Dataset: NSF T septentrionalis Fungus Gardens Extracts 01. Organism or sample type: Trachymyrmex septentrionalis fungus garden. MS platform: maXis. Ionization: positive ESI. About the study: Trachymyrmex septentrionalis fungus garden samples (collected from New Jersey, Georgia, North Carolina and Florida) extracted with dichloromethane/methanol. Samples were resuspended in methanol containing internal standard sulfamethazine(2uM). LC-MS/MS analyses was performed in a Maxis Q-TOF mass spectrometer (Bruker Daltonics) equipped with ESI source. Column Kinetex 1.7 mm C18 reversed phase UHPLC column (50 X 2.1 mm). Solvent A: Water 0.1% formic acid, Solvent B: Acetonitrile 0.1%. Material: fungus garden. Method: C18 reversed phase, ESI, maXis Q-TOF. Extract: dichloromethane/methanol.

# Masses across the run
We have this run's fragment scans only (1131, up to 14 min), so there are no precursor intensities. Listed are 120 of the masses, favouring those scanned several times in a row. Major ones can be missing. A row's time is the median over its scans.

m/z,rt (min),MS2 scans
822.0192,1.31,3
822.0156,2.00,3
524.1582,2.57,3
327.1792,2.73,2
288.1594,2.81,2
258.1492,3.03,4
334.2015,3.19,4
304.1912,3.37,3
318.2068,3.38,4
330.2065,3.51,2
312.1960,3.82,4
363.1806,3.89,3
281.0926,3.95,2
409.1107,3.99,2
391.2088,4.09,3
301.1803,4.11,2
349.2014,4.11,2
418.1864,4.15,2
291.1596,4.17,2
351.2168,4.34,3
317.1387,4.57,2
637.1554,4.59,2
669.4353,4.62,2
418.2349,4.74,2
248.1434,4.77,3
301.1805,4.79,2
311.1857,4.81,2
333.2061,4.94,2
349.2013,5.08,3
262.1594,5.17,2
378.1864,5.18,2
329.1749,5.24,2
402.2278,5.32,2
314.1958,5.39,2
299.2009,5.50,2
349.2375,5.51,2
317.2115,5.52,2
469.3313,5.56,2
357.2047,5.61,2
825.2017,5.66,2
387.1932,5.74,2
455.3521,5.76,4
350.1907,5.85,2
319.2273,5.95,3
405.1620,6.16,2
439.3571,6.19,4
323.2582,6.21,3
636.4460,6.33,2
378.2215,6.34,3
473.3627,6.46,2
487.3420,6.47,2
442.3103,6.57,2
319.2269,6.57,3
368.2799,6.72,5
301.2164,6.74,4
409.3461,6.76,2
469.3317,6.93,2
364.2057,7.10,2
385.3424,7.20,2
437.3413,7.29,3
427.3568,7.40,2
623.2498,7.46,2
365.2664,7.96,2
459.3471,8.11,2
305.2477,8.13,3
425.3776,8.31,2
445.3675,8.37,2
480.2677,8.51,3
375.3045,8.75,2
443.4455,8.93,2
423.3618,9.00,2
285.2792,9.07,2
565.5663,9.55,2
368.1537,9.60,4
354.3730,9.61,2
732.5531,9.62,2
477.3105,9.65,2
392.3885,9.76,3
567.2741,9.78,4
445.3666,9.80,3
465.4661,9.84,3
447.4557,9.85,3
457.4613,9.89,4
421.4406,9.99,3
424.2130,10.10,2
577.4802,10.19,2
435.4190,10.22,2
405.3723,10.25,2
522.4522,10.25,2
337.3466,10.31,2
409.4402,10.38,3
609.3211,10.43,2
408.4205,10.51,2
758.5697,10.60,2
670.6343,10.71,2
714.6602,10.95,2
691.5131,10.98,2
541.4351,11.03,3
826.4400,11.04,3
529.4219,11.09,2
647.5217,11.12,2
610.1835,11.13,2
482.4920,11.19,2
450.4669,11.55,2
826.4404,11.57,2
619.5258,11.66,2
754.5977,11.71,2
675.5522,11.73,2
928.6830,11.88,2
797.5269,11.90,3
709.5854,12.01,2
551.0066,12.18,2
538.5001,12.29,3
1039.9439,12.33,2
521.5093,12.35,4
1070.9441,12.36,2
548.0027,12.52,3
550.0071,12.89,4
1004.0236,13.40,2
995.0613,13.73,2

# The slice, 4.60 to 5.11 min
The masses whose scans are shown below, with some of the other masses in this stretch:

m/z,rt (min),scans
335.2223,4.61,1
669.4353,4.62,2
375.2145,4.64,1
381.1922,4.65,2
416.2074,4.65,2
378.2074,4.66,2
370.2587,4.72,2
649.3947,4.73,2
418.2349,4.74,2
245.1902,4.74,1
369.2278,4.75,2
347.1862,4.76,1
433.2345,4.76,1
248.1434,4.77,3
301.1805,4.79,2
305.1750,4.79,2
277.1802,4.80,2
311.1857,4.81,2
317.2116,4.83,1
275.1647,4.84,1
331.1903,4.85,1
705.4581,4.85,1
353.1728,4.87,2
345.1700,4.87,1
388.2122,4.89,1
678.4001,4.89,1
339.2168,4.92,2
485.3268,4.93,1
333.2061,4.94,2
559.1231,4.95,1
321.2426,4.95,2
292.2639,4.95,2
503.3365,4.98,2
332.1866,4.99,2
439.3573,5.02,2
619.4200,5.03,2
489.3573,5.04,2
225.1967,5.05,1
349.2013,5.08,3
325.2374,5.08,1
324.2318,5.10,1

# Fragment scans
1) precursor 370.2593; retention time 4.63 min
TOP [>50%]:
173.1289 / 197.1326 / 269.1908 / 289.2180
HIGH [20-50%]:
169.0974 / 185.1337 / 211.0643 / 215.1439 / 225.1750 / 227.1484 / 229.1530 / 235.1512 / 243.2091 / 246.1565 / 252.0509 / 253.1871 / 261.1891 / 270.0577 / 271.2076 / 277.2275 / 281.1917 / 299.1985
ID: Tentative composition C20H36NO5+. A better scan would help confirm this. Much of the strong signal is not assigned to this ion.

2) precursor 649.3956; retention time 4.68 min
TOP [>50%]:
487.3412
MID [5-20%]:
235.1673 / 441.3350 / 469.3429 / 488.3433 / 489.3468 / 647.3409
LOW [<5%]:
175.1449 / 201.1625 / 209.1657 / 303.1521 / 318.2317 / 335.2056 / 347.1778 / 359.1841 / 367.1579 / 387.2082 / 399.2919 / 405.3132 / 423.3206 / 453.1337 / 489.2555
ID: Tentative composition C36H57O10+. Confidence 0.59.
Peak formulas, by exact mass:
347.1778 = C27H23+
441.3350 = C29H45O3+
487.3412 = C30H47O5+

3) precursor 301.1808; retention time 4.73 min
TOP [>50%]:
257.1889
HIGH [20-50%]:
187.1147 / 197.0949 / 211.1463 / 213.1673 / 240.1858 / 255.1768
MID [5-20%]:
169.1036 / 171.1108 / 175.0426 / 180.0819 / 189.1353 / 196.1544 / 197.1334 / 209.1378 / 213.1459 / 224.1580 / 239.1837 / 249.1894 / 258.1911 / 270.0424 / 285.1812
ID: Tentative composition C19H25O3+. A better scan would help confirm this. Much of the strong signal is not assigned to this ion.

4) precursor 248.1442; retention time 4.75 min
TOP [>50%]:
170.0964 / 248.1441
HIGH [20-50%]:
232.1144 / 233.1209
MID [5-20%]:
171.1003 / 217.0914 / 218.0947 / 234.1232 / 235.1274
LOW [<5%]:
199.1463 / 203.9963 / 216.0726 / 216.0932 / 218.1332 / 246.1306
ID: Tentative composition C18H18N+. A better scan would help confirm this.

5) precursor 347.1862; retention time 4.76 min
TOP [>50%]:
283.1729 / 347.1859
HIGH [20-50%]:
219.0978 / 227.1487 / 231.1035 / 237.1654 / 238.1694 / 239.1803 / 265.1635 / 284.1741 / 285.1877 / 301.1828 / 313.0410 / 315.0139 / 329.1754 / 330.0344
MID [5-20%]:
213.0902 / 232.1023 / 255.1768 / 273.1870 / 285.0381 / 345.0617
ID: The ion is C20H27O5+. A better scan would help confirm this.

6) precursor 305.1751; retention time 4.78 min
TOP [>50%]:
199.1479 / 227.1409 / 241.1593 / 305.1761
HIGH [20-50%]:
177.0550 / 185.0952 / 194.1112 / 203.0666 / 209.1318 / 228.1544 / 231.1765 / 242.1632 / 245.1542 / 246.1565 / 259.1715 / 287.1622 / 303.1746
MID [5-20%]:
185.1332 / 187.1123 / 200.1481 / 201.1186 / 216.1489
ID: Tentative composition C18H25O4+.

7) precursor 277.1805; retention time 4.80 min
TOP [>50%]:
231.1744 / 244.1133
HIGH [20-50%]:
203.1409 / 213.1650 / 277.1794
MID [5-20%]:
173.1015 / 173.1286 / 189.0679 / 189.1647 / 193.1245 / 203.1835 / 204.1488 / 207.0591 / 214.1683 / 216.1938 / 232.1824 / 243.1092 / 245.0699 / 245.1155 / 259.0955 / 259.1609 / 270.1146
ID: The ion is C17H25O3+. A better scan would help confirm this. Much of the strong signal is not assigned to this ion.

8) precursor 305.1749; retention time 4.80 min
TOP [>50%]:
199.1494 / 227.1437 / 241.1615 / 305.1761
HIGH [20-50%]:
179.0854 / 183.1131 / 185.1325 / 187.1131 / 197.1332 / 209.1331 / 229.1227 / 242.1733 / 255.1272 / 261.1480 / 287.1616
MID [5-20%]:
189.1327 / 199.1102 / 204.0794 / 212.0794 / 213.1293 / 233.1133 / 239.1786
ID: Tentative composition C18H25O4+.

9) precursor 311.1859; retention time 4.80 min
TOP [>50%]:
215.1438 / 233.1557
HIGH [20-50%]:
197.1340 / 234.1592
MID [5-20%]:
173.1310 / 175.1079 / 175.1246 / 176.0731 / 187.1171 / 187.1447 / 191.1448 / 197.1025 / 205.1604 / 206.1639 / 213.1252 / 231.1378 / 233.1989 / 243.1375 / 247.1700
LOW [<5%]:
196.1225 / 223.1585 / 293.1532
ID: The ion is C17H27O5+. A better scan would help confirm this.

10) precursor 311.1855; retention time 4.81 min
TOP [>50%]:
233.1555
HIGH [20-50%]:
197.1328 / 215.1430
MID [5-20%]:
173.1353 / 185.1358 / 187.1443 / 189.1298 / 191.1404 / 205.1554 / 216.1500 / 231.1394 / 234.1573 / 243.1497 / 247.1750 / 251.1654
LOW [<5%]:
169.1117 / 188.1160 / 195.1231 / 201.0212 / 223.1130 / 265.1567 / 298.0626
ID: C17H27O5+; most likely C17H26O5 as [M+H]+. No structure assigned.

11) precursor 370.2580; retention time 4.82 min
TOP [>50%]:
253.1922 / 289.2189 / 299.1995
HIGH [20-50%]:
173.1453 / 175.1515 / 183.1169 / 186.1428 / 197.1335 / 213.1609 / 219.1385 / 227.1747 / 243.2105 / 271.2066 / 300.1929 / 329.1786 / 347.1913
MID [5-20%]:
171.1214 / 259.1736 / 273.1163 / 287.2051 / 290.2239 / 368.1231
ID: Tentative composition C20H36NO5+. Much of the strong signal is not assigned to this ion.

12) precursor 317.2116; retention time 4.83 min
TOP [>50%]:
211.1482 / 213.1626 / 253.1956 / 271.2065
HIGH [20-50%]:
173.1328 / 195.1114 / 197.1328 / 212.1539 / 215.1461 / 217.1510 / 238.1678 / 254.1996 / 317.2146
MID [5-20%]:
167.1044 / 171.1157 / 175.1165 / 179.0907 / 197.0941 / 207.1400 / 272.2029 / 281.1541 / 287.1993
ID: The ion is C20H29O3+. Confidence 0.93.
Peak formulas, by exact mass:
171.1157 = C13H15+
173.1328 = C13H17+
197.1328 = C15H17+
211.1482 = C16H19+
213.1626 = C16H21+
253.1956 = C19H25+ (CH2O2 + H2O lost)
271.2065 = C19H27O+ (CH2O2 lost)
287.1993 = C19H27O2+ (CH2O lost)
317.2146 = C20H29O3+ (precursor)

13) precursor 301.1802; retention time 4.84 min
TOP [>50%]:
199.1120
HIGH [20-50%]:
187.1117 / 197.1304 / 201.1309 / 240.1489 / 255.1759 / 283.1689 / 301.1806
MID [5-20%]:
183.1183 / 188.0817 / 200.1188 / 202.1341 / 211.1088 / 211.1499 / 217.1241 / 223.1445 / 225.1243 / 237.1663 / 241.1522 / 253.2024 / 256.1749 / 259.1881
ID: The ion is C19H25O3+.

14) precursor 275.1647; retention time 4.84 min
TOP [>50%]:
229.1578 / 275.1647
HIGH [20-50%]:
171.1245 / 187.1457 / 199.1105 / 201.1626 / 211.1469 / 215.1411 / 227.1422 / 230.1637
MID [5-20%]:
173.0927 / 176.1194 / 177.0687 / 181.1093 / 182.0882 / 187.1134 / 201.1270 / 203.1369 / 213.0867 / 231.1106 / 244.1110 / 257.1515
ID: Tentative composition C17H23O3+.

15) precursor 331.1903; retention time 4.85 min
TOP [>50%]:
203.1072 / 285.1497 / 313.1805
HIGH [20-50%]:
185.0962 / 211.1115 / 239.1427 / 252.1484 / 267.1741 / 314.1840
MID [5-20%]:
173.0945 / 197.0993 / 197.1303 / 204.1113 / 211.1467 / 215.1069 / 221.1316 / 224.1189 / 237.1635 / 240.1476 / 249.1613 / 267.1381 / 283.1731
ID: [M+H]+ of C20H26O4; probably 15-Hydroxy-7-oxodehydroabietic acid, CC(C)(O)c1ccc2c(c1)C(=O)CC1C(C)(C(=O)O)CCCC21C or a near isomer. Confidence 0.76.
Peak formulas, by exact mass:
185.0962 = C13H13O+
203.1072 = C13H15O2+
211.1115 = C15H15O+
215.1069 = C14H15O2+
221.1316 = C17H17+
224.1189 = C16H16O+•
237.1635 = C18H21+ (C2H6O4 lost)
239.1427 = C17H19O+ (C3H8O3 lost)
267.1381 = C18H19O2+
267.1741 = C19H23O+ (CH2O2 + H2O lost)
313.1805 = C20H25O3+ (H2O lost)
Candidates for C20H26O4 [M+H]+, with the chance of each:
15-Hydroxy-7-oxodehydroabietic acid, CC(C)(O)c1ccc2c(c1)C(=O)CC1C(C)(C(=O)O)CCCC21C, p=27%
other, p=73%

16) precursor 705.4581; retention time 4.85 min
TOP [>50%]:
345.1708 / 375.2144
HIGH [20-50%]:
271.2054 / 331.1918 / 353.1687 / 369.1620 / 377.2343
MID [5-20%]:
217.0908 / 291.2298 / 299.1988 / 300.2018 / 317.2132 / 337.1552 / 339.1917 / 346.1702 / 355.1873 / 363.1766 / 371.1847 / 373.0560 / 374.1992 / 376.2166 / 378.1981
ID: The ion is C40H65O10+. A better scan would help confirm this.

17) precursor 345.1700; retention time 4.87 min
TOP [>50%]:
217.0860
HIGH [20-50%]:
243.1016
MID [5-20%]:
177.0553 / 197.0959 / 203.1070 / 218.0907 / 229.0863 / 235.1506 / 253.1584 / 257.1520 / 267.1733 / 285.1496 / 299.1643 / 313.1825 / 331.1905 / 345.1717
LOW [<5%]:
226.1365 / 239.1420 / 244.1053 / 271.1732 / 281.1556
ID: C20H25O5+; most likely C20H24O5 as [M+H]+. No structure assigned. Confidence 0.96. Likely class: Prenol lipids.
Peak formulas, by exact mass:
177.0553 = C10H9O3+
197.0959 = C14H13O+
203.1070 = C13H15O2+
217.0860 = C13H13O3+
229.0863 = C14H13O3+
243.1016 = C15H15O3+
253.1584 = C18H21O+ (C2H4O4 lost)
267.1733 = C19H23O+ (CH2O4 lost)
285.1496 = C18H21O3+ (C2H4O2 lost)
299.1643 = C19H23O3+ (CH2O2 lost)
345.1717 = C20H25O5+ (precursor)
Candidates for C20H24O5 [M+H]+, with the chance of each:
CC(C(=O)O)c1ccc2c(c1)C(=O)CC1C(C)(C(=O)O)CCCC21C (in silico), p=14%
CC1(C(=O)O)CCCC2(C)C3=C(CCC12)C(=O)C1=C(CC3)C(=O)OC1, p=5%
other, p=81%

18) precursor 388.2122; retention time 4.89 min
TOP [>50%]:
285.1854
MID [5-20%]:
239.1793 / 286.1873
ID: Tentative composition C22H30NO5+. Confidence 0.78.
Peak formulas, by exact mass:
239.1793 = C18H23+
285.1854 = C19H25O2+

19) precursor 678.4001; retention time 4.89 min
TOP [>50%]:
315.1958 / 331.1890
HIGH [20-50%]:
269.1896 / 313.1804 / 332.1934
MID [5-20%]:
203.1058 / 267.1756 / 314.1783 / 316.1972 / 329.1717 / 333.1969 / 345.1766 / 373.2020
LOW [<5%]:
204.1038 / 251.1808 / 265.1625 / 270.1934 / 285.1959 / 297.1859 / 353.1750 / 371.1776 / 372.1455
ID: Appears at about the same time as scan 15, and together they fit one molecule, C20H26O4, as [M+H]+ there and [2M+NH4]+ here. So this ion is probably C40H56NO8+.
Peak formulas, by exact mass:
203.1058 = C13H15O2+
269.1896 = C19H25O+
297.1859 = C20H25O2+
313.1804 = C20H25O3+
315.1958 = C20H27O3+
331.1890 = C20H27O4+
371.1776 = C29H23+
373.2020 = C22H29O5+

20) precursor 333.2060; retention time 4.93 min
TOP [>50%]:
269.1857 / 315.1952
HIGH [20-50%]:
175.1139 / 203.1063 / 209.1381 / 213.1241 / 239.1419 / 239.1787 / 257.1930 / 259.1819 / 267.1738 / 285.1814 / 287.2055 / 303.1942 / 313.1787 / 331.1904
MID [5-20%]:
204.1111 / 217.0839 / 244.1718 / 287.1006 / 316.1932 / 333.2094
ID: Tentatively Marrubiin, CC1CC2OC(=O)C3(C)CCCC(C)(C23)C1(O)CCc1ccoc1 (C20H28O4, [M+H]+). Much of the strong signal is not assigned to this ion.

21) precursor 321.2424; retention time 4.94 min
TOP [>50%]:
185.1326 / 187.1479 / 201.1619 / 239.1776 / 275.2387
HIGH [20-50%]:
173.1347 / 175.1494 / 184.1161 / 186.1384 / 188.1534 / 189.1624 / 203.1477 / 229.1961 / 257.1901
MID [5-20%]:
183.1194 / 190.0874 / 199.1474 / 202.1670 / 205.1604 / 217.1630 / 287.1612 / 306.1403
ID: Tentative composition C20H33O3+. Much of the strong signal is not assigned to this ion.

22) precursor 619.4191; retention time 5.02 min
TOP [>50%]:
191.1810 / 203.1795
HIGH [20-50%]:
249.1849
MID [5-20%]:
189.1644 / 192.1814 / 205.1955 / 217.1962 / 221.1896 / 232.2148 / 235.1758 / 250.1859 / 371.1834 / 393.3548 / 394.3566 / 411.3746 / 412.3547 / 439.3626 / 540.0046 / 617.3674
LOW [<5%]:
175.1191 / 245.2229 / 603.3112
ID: C36H59O8+; most likely C36H58O8 as [M+H]+. No structure assigned. Confidence 0.82.
Peak formulas, by exact mass:
189.1644 = C14H21+
203.1795 = C15H23+
205.1955 = C15H25+
221.1896 = C15H25O+
249.1849 = C16H25O2+
Candidates for C36H58O8 [M+H]+, with the chance of each:
Vitalboside A, CC1(C)CCC2(C(=O)O)CCC3(C)C(=CCC4C5(C)CCC(OC6OC(CO)C(O)C(O)C6O)C(C)(C)C5CCC43C)C2C1, p=20%
CC1(C)CCC2(C(=O)OC3OC(CO)C(O)C(O)C3O)CCC3(C)C(=CCC4C5(C)CCC(O)C(C)(C)C5CCC43C)C2C1, p=6%
other, p=74%

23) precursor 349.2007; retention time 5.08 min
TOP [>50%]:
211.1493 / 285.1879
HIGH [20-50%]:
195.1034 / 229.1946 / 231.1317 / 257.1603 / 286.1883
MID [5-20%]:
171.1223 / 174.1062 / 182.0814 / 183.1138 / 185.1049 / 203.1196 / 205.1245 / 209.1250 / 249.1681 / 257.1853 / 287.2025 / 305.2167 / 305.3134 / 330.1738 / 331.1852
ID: C20H29O5+; most likely C20H28O5 as [M+H]+. No structure assigned. Much of the strong signal is not assigned to this ion.

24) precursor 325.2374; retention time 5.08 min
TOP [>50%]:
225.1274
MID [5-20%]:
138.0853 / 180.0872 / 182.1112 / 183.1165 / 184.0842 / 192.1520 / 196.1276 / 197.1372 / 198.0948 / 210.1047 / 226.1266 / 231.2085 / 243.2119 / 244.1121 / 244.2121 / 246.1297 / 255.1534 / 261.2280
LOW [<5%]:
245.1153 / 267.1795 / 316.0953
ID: Tentative composition C19H33O4+. A better scan would help confirm this. Much of the strong signal is not assigned to this ion.

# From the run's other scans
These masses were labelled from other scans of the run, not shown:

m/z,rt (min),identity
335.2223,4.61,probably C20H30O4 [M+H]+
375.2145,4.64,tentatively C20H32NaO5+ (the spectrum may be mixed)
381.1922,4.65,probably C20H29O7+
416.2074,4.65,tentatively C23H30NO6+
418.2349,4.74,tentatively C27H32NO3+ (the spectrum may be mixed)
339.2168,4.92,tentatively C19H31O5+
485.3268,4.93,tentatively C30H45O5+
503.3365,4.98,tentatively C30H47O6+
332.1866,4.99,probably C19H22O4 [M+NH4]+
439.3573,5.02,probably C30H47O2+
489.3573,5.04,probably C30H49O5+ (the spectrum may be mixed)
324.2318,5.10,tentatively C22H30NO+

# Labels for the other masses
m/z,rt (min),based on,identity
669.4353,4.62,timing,probably [2M+H]+ of the molecule that gives 335.2223 (C20H30O4)
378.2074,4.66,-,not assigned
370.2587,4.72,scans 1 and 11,tentatively C20H36NO5+ (the spectrum may be mixed)
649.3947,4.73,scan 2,tentatively C36H57O10+
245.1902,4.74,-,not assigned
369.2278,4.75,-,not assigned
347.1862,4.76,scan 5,probably C20H27O5+
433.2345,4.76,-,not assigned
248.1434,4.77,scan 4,tentatively C18H18N+
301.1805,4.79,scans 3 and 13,tentatively C19H25O3+ (the spectrum may be mixed)
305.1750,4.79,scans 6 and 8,tentatively C18H25O4+
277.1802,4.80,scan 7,probably C17H25O3+ (the spectrum may be mixed)
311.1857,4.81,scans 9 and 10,probably C17H26O5 [M+H]+
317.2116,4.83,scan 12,C20H29O3+
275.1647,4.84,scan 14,tentatively C17H23O3+
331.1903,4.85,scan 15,"likely 15-Hydroxy-7-oxodehydroabietic acid or an isomer, C20H26O4 [M+H]+"
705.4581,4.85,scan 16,probably C40H65O10+
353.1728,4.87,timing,probably [M+Na]+ of the molecule that gives 331.1903 (likely 15-Hydroxy-7-oxodehydroabietic acid or an isomer)
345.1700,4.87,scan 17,probably C20H24O5 [M+H]+
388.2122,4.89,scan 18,tentatively C22H30NO5+
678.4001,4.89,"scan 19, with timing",probably [2M+NH4]+ of the molecule that gives 331.1903 (likely 15-Hydroxy-7-oxodehydroabietic acid or an isomer)
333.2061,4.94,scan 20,"tentatively Marrubiin, C20H28O4 [M+H]+ (the spectrum may be mixed)"
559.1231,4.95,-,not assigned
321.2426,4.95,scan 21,tentatively C20H33O3+ (the spectrum may be mixed)
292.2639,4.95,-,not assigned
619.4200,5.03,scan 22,probably C36H58O8 [M+H]+
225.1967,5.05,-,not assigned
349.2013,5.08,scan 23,probably C20H28O5 [M+H]+ (the spectrum may be mixed)
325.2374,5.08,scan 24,tentatively C19H33O4+ (the spectrum may be mixed)

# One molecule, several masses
- At 4.61 min, 2 masses probably come from one molecule, C20H30O4: 335.2223 [M+H]+ and 669.4353 [2M+H]+.
- At 4.85 min, 3 masses probably come from one molecule, likely 15-Hydroxy-7-oxodehydroabietic acid or an isomer (C20H26O4): 331.1903 [M+H]+, 353.1728 [M+Na]+ and 678.4001 [2M+NH4]+.